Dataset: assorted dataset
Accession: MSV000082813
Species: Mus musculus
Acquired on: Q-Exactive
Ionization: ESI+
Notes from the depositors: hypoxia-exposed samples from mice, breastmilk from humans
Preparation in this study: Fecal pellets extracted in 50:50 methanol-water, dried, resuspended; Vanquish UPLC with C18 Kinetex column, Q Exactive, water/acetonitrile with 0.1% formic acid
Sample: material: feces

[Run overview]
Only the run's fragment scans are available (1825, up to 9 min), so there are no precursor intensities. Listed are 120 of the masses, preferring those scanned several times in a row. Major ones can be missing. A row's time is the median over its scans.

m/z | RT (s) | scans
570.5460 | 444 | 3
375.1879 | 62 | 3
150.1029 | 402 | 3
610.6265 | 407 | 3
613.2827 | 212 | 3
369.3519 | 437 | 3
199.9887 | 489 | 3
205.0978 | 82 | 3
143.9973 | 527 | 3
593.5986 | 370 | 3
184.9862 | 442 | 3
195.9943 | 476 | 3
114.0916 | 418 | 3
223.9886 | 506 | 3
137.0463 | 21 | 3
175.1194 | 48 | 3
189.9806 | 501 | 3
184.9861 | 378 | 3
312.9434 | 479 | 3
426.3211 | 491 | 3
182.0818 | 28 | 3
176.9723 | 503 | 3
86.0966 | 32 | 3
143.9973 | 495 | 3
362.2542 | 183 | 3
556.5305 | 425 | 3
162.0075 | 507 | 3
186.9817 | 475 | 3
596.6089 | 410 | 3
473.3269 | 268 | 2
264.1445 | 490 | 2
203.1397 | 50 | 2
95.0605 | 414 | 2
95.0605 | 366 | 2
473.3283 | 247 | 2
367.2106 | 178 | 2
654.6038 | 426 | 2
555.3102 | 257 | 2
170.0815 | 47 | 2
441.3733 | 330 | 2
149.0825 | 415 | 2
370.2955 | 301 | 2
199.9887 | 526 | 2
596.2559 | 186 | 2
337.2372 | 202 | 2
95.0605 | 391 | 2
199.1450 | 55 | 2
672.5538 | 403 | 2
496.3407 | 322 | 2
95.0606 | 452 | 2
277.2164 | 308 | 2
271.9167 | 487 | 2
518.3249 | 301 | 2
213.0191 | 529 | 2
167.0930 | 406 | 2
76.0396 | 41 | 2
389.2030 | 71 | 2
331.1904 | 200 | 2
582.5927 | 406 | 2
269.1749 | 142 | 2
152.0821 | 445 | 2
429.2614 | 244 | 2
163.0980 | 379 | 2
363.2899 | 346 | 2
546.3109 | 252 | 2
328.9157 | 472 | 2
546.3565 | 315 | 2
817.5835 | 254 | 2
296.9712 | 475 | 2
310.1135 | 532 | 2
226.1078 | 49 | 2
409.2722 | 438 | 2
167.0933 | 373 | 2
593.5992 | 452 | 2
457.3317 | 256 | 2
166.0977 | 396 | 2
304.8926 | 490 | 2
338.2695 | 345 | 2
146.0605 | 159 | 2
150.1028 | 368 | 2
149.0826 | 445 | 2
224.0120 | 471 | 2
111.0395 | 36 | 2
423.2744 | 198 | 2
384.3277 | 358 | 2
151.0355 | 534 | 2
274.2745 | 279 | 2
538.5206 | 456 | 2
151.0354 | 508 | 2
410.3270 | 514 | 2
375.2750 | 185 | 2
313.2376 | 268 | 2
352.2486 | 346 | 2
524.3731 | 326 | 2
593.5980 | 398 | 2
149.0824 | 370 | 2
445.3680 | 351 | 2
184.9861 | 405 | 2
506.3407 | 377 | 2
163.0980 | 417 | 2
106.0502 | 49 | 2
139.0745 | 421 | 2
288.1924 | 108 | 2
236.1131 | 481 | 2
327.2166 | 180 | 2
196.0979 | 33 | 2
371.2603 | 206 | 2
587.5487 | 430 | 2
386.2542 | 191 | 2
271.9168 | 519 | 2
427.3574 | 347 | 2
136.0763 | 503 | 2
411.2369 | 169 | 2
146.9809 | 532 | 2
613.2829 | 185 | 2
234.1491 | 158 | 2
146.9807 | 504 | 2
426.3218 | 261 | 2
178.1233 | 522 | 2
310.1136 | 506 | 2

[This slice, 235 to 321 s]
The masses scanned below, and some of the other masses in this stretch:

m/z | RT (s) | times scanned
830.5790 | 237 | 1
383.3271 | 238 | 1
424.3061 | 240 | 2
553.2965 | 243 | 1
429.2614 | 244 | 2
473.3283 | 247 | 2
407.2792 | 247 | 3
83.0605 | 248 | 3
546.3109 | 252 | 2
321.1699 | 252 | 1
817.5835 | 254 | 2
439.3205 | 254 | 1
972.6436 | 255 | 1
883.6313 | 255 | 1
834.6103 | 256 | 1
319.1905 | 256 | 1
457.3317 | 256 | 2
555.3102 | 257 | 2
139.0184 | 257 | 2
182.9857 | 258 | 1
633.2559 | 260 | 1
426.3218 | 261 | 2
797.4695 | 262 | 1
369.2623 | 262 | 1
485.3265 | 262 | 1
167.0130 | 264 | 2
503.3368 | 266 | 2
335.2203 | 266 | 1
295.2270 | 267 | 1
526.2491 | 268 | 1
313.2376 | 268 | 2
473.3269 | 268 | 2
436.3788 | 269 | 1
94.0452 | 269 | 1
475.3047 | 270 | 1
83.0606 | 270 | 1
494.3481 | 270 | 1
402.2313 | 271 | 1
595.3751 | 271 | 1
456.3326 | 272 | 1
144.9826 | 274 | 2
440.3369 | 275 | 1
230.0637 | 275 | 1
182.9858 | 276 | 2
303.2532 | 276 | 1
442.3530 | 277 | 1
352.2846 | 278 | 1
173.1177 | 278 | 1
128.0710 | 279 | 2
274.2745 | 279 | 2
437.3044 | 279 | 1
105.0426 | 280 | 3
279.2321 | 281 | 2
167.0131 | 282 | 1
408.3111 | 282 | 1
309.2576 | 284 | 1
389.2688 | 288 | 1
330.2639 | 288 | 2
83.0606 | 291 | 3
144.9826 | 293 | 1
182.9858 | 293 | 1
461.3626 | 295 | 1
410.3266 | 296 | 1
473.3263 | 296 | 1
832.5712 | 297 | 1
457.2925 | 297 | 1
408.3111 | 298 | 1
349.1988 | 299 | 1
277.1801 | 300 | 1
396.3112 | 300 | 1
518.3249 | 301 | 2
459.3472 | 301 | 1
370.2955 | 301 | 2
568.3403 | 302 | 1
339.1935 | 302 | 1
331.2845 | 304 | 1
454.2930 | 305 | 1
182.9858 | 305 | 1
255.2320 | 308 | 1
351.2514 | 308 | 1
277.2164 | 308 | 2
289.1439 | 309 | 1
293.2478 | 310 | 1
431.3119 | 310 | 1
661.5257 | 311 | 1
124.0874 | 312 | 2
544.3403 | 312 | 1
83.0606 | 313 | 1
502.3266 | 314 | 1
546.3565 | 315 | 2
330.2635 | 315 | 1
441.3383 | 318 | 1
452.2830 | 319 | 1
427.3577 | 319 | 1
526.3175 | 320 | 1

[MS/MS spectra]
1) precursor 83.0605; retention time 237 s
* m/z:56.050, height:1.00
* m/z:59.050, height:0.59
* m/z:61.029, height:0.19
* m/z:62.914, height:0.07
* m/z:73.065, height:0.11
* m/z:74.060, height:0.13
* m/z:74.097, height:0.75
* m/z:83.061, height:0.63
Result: [M+H]+ of C4H6N2; best candidate, uncertain: Fomepizole, Cc1cn[nH]c1. Much of the strong signal is not assigned to this ion.

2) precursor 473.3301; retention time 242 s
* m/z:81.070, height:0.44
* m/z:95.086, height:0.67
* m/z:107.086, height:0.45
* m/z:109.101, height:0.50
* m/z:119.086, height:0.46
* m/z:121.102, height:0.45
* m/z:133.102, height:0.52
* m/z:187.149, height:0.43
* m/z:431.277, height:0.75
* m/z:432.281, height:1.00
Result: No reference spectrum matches. No formula scored well. Fragments with one fitting formula: 119.086 C9H11+, 109.101 C8H13+, 107.086 C8H11+, 95.086 C7H11+, 81.070 C6H9+.

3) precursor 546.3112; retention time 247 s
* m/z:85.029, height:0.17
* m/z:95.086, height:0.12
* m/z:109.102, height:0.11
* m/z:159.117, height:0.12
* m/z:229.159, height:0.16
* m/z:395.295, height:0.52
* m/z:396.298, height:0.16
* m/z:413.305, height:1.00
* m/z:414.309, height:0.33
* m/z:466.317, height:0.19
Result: Ion formula probably C27H48NO8S+.

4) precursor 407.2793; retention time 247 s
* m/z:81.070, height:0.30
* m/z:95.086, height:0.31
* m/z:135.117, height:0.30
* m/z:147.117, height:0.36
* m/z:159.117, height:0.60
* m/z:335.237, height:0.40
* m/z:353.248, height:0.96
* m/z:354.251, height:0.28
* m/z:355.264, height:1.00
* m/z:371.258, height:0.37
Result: Composition C24H39O5+; not identified further.
Peak assignments:
- 81.070 C6H9+
- 95.086 C7H11+
- 135.117 C10H15+
- 147.117 C11H15+
- 159.117 C12H15+
- 335.237 C24H31O+
- 353.248 C24H33O2+ loss of 3 H2O
- 371.258 C24H35O3+ loss of 2 H2O

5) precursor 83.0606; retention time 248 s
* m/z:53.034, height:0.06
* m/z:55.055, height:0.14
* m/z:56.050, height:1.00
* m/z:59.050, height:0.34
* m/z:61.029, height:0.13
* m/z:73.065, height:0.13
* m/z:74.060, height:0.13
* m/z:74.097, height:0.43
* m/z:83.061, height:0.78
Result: [M+H]+ of C4H6N2; best candidate, uncertain: Fomepizole, Cc1cn[nH]c1.

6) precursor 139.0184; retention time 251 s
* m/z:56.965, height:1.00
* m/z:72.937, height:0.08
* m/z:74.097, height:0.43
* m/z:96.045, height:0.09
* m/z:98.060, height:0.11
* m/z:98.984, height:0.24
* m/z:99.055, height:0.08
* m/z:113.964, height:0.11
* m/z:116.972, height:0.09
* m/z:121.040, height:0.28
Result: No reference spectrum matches. No formula scored well.

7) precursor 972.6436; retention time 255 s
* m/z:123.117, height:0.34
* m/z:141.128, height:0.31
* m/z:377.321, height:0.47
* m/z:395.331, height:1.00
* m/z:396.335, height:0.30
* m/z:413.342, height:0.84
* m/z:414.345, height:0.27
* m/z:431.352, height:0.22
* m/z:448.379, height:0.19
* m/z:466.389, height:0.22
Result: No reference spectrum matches. No formula scored well. Fragments with one fitting formula: 141.128 C9H17O+, 123.117 C9H15+.

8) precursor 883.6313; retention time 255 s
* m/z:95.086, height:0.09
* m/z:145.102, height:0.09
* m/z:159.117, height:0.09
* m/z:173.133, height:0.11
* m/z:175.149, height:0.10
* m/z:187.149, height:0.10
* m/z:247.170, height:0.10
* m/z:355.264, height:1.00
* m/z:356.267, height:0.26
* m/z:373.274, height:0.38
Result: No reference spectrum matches. No formula scored well. Fragments with one fitting formula: 173.133 C13H17+, 159.117 C12H15+, 145.102 C11H13+, 95.086 C7H11+.

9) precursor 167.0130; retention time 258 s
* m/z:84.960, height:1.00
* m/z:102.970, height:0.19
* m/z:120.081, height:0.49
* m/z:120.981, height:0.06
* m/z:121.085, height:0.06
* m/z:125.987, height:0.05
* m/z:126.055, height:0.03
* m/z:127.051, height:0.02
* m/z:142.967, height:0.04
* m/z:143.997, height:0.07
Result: Reads as calcium adduct ion (CaC5H7N2O2+). A better scan would help confirm this.

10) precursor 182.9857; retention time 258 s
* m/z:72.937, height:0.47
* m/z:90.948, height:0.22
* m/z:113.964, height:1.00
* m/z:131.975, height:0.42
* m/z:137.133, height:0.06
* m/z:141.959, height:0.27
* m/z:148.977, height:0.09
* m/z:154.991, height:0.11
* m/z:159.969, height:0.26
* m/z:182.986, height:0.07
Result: Reads as inorganic or metal-containing ion.

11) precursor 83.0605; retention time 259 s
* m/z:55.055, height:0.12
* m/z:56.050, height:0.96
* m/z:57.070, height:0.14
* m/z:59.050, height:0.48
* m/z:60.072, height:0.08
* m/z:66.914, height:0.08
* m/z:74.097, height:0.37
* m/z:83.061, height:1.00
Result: [M+H]+ of C4H6N2; best candidate, uncertain: Fomepizole, Cc1cn[nH]c1.

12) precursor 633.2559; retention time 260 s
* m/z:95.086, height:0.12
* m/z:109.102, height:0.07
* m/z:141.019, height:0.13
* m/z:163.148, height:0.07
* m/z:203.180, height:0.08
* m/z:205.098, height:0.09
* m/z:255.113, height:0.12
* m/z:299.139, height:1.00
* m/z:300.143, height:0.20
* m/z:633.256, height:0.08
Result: Ion formula probably C33H37N4O9+. This spectrum alone may not be enough to confirm it.
Peak assignments:
- 95.086 C7H11+
- 109.102 C8H13+
- 141.019 C6H5O4+
- 163.148 C12H19+
- 203.180 C15H23+
- 205.098 C11H13N2O2+
- 255.113 C15H15N2O2+
- 299.139 C17H19N2O3+
- 633.256 precursor

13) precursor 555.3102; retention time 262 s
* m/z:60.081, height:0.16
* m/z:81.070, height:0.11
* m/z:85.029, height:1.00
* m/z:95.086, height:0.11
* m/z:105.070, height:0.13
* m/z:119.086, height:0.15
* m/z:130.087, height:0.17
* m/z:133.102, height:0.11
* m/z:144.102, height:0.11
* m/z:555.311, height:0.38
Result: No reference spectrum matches. Tentative formulas, best first: C28H47N2O7S+ 0.58. If C28H47N2O7S+: fragment formulas: 144.102 C7H14NO2+, 130.087 C6H12NO2+, 119.086 C9H11+, 105.070 C8H9+, 95.086 C7H11+, 85.029 C4H5O2+, 81.070 C6H9+, 60.081 C3H10N+.

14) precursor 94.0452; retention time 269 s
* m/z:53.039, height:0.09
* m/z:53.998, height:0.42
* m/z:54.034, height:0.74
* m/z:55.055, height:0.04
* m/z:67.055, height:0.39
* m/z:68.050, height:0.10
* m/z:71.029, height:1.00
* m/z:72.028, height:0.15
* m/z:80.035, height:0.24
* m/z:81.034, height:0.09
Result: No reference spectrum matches. No formula scored well.

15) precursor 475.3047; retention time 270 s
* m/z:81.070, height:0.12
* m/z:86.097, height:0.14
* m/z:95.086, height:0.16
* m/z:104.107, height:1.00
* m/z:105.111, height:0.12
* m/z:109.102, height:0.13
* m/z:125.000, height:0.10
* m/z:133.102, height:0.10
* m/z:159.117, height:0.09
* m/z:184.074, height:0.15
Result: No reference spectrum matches. No formula scored well. Fragments with one fitting formula: 159.117 C12H15+, 109.102 C8H13+, 104.107 C5H14NO+, 95.086 C7H11+, 86.097 C5H12N+, 81.070 C6H9+.

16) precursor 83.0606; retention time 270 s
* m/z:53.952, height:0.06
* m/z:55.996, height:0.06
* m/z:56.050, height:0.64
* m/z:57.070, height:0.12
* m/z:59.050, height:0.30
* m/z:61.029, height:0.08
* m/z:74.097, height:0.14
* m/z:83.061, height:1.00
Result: [M+H]+ of C4H6N2; best candidate, uncertain: Fomepizole, Cc1cn[nH]c1.

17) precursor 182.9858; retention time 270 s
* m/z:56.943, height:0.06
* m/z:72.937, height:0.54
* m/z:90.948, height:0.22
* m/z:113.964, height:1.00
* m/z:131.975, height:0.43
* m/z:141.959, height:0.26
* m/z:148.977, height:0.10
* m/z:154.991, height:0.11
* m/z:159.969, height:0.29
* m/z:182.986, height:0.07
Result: Reads as inorganic or metal-containing ion.

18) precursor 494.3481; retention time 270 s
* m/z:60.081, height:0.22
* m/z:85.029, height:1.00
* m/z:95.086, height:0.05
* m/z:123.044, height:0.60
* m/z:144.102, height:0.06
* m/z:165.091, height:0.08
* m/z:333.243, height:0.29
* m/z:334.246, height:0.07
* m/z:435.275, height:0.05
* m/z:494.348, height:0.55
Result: [M+H]+ of CAR 21:4;O2, C28H47NO6 (rule-based lipid annotation). The places of the oxygens and of any double bond are not determined.
Peak assignments:
- 60.081 C3H10N+
- 85.029 C4H5O2+
- 95.086 C7H11+
- 123.044 C7H7O2+
- 144.102 C7H14NO2+
- 165.091 C10H13O2+
- 333.243 C21H33O3+ loss of C7H15NO3
- 435.275 C25H39O6+ loss of C3H9N
- 494.348 precursor

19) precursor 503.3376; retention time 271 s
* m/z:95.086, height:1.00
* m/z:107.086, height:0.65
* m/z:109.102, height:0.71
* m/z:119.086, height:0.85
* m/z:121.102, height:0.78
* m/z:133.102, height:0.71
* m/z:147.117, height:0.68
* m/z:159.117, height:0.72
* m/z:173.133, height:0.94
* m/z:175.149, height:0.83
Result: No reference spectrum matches. No formula scored well. Fragments with one fitting formula: 173.133 C13H17+, 159.117 C12H15+, 147.117 C11H15+, 119.086 C9H11+, 109.102 C8H13+, 107.086 C8H11+, 95.086 C7H11+.

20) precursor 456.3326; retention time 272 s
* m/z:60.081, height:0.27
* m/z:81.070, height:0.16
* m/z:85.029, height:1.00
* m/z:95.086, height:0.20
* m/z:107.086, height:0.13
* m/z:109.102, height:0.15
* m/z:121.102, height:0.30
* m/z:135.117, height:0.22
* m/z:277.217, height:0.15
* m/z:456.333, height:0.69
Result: Fragments are those of a acylcarnitine. Mass fits CAR 18:2;O2, C25H45NO6, as [M+H]+.
Peak assignments:
- 60.081 C3H10N+
- 81.070 C6H9+
- 85.029 C4H5O2+
- 95.086 C7H11+
- 107.086 C8H11+
- 109.102 C8H13+
- 135.117 C10H15+
- 277.217 C18H29O2+ loss of C7H17NO4
- 456.333 precursor

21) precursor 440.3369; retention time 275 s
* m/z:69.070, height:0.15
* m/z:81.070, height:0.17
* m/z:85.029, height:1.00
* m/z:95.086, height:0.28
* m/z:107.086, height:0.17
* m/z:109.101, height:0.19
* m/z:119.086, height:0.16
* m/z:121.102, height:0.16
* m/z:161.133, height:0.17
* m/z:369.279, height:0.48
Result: acylcarnitine; CAR 18:2;O; C25H45NO5; [M+H]+.
Peak assignments:
- 69.070 C5H9+
- 81.070 C6H9+
- 85.029 C4H5O2+
- 95.086 C7H11+
- 107.086 C8H11+
- 109.101 C8H13+
- 119.086 C9H11+
- 161.133 C12H17+
- 369.279 C25H37O2+

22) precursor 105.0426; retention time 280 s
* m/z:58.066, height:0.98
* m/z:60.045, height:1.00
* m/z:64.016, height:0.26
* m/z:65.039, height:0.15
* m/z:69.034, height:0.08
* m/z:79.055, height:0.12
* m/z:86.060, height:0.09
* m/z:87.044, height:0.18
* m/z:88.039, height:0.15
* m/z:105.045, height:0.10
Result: Composition C4H6N2Na+; not identified further. Another ion of the same compound would help confirm this. Much of the strong signal is not assigned to this ion.

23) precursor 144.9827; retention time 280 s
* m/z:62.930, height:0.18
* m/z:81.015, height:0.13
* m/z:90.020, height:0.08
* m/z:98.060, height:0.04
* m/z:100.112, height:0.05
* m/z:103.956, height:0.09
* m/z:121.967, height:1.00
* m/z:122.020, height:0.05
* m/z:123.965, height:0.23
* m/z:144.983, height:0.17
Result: Reads as inorganic or metal-containing ion.

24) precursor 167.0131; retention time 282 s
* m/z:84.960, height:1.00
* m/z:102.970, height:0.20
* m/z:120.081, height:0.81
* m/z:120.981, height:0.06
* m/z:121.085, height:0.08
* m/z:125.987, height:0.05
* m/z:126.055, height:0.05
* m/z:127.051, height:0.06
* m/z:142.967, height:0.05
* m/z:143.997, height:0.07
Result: Reads as calcium adduct ion (CaC5H7N2O2+). A better scan would help confirm this.

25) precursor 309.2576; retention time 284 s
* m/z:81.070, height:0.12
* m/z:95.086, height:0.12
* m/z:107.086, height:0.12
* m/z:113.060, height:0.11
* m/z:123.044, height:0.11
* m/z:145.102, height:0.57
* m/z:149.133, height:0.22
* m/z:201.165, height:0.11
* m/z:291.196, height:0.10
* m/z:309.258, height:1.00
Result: Ion formula probably C23H33+.
Peak assignments:
- 81.070 C6H9+
- 95.086 C7H11+
- 107.086 C8H11+
- 145.102 C11H13+ loss of C12H20
- 149.133 C11H17+ loss of C12H16
- 201.165 C15H21+ loss of C8H12
- 309.258 precursor

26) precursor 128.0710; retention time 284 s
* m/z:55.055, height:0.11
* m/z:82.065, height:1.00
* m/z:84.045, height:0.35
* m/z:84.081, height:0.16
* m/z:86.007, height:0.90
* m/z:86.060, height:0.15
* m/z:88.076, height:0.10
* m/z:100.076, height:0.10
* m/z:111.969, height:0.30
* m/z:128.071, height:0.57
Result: Ion formula probably C6H10NO2+.
Peak assignments:
- 55.055 C4H7+ loss of C2H3NO2
- 82.065 C5H8N+ loss of CH2O2
- 84.045 C4H6NO+ loss of C2H4O
- 84.081 C5H10N+ loss of CO2
- 86.060 C4H8NO+ loss of C2H2O
- 100.076 C5H10NO+ loss of CO
- 128.071 precursor

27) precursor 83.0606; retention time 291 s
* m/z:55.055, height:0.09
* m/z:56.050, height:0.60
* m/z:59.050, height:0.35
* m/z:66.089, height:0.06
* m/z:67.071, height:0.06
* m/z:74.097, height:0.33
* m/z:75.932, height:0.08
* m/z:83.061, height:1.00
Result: [M+H]+ of C4H6N2; best candidate, uncertain: Fomepizole, Cc1cn[nH]c1.

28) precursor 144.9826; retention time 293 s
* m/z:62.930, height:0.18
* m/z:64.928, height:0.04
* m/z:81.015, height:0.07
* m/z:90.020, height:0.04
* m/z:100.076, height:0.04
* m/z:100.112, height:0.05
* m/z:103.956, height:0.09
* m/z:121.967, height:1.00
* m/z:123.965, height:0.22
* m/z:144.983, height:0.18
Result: Reads as inorganic or metal-containing ion.

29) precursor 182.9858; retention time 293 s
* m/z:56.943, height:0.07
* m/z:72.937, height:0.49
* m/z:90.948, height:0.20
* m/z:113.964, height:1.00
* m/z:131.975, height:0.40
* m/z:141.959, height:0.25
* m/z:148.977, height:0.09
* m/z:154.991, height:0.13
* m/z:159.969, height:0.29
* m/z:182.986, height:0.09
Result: Reads as inorganic or metal-containing ion.

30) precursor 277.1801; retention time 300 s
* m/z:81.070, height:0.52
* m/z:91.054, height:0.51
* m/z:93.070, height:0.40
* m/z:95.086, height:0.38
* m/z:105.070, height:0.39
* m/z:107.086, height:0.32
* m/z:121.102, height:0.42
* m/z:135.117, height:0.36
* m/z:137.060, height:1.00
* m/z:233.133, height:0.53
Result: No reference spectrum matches. No formula scored well. Fragments with one fitting formula: 137.060 C8H9O2+, 135.117 C10H15+, 107.086 C8H11+, 105.070 C8H9+, 95.086 C7H11+, 93.070 C7H9+, 91.054 C7H7+, 81.070 C6H9+.

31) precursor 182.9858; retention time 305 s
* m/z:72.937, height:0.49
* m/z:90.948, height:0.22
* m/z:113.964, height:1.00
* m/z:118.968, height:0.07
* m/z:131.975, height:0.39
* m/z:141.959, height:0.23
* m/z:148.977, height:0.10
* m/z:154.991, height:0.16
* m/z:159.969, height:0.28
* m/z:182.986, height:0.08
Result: Reads as inorganic or metal-containing ion.

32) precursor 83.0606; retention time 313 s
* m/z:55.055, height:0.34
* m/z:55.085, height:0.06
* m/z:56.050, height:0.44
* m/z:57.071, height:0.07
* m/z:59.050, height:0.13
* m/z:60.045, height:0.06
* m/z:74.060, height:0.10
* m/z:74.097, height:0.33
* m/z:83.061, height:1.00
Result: Ion formula probably C4H7N2+. Possibly formed in the source.

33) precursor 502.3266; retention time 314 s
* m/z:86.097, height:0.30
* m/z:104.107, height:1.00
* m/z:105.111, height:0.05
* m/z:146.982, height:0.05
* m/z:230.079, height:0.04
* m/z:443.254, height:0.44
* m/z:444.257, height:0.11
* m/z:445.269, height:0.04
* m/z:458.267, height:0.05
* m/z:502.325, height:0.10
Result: C24H50NNaO6P+; most likely C24H50NO6P as [M+Na]+. No structure assigned. Class: Glycerophospholipids.
Peak assignments:
- 86.097 C5H12N+
- 104.107 C5H14NO+
- 146.982 C2H5NaO4P+
- 443.254 C21H41NaO6P+ loss of C3H9N
- 445.269 C21H43NaO6P+ loss of C3H7N
- 458.267 C21H42NNaO6P+ loss of C3H8
- 502.325 precursor

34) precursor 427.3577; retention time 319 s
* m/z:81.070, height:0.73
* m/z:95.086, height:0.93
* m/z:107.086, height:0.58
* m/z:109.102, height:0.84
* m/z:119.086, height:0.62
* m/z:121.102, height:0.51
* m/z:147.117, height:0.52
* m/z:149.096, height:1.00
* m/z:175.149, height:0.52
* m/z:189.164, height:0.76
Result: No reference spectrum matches. No formula scored well. Fragments with one fitting formula: 149.096 C10H13O+, 147.117 C11H15+, 119.086 C9H11+, 109.102 C8H13+, 107.086 C8H11+, 95.086 C7H11+, 81.070 C6H9+.

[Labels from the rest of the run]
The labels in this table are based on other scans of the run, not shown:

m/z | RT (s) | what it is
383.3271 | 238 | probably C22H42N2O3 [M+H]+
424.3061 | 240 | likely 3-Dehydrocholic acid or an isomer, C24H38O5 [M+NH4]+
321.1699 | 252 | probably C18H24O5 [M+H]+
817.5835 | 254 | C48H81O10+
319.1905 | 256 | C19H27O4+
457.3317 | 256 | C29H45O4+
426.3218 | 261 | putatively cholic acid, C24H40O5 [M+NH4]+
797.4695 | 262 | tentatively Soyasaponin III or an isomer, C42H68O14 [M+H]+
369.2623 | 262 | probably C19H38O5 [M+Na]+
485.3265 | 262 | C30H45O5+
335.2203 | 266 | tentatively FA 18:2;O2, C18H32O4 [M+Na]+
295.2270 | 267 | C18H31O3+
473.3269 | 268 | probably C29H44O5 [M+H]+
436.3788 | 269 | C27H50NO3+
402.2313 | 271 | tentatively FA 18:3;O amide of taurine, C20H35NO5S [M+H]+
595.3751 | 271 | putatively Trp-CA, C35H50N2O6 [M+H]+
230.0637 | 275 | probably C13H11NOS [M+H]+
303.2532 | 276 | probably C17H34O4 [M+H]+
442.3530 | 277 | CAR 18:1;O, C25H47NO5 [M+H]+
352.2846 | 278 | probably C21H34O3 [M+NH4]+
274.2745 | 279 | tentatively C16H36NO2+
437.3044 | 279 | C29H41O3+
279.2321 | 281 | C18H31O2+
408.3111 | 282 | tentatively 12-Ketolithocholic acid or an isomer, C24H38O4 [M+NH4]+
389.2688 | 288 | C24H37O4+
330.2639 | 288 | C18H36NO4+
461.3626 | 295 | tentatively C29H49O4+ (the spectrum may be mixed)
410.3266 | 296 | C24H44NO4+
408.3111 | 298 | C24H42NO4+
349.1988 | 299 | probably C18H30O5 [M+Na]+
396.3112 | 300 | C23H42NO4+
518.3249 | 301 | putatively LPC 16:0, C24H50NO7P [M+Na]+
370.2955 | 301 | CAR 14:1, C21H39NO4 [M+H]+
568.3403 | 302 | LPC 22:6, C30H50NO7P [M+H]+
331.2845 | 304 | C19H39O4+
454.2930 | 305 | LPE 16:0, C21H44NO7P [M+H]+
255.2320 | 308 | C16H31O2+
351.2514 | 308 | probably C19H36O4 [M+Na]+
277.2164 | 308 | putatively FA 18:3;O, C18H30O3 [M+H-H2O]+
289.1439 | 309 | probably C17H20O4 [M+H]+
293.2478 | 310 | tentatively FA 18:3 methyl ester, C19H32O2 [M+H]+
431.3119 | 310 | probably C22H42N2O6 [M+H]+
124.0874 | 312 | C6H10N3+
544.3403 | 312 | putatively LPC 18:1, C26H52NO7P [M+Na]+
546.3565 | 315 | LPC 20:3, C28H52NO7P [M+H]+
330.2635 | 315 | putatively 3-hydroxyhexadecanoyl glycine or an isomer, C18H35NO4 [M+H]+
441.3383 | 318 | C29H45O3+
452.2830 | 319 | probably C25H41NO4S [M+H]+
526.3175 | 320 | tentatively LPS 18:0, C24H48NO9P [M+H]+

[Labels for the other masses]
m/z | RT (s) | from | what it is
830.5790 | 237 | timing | probably [2M+NH4]+ of the molecule that gives 424.3061 (likely 3-Dehydrocholic acid or an isomer)
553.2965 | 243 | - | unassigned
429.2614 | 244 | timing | probably [M+Na]+ of the molecule that gives 424.3061 (likely 3-Dehydrocholic acid or an isomer)
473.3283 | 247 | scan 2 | unassigned
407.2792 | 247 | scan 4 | C24H39O5+
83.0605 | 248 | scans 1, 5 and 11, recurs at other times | tentatively Fomepizole, C4H6N2 [M+H]+ (the spectrum may be mixed) (perhaps background, or a peak's tail)
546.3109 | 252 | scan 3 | tentatively C27H48NO8S+
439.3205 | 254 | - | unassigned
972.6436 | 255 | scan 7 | unassigned
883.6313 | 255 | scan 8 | unassigned
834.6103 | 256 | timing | probably [2M+NH4]+ of the molecule that gives 426.3218 (putatively cholic acid)
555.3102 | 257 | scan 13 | unassigned
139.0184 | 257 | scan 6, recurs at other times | unassigned (perhaps background, or a peak's tail)
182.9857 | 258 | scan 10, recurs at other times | probably an inorganic or metal-containing ion (perhaps background, or a peak's tail)
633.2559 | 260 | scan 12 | tentatively C33H37N4O9+
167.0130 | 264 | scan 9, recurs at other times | probably a calcium adduct ion (perhaps background, or a peak's tail)
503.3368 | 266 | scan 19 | unassigned
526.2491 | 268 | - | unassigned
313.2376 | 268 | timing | probably [M+H]+ of the molecule that gives 335.2203 (tentatively FA 18:2;O2)
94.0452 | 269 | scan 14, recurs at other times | unassigned (perhaps background, or a peak's tail)
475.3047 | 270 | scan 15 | unassigned
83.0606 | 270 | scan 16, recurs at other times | tentatively Fomepizole, C4H6N2 [M+H]+ (perhaps background, or a peak's tail)
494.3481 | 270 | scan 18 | CAR 21:4;O2, C28H47NO6 [M+H]+
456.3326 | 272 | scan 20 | CAR 18:2;O2, C25H45NO6 [M+H]+
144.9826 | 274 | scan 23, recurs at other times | probably an inorganic or metal-containing ion (perhaps background, or a peak's tail)
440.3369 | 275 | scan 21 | CAR 18:2;O, C25H45NO5 [M+H]+
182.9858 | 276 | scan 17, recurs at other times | probably an inorganic or metal-containing ion (perhaps background, or a peak's tail)
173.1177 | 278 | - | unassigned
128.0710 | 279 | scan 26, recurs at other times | tentatively C6H10NO2+ (perhaps background, or a peak's tail)
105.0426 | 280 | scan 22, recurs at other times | probably C4H6N2Na+ (the spectrum may be mixed) (perhaps background, or a peak's tail)
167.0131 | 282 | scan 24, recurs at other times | probably a calcium adduct ion (perhaps background, or a peak's tail)
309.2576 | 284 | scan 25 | tentatively C23H33+
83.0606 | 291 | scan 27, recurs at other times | tentatively Fomepizole, C4H6N2 [M+H]+ (perhaps background, or a peak's tail)
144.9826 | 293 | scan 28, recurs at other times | probably an inorganic or metal-containing ion (perhaps background, or a peak's tail)
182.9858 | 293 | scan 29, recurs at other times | probably an inorganic or metal-containing ion (perhaps background, or a peak's tail)
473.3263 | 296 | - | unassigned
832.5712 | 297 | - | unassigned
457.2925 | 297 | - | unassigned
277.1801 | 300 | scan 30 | unassigned
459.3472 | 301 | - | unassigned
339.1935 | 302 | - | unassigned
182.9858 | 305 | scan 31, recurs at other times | probably an inorganic or metal-containing ion (perhaps background, or a peak's tail)
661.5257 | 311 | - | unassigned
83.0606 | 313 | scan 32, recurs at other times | tentatively C4H7N2+ (perhaps background, or a peak's tail)
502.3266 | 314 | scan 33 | probably C24H50NO6P [M+Na]+
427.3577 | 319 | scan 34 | unassigned

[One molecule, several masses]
- At 240 s, 3 masses probably come from one molecule, likely 3-Dehydrocholic acid or an isomer (C24H38O5): 424.3061 [M+NH4]+, 429.2614 [M+Na]+ and 830.5790 [2M+NH4]+.
- At 261 s, 2 masses probably come from one molecule, putatively cholic acid (C24H40O5): 426.3218 [M+NH4]+ and 834.6103 [2M+NH4]+.
- At 266 s, 2 masses probably come from one molecule, tentatively FA 18:2;O2 (C18H32O4): 335.2203 [M+Na]+ and 313.2376 [M+H]+.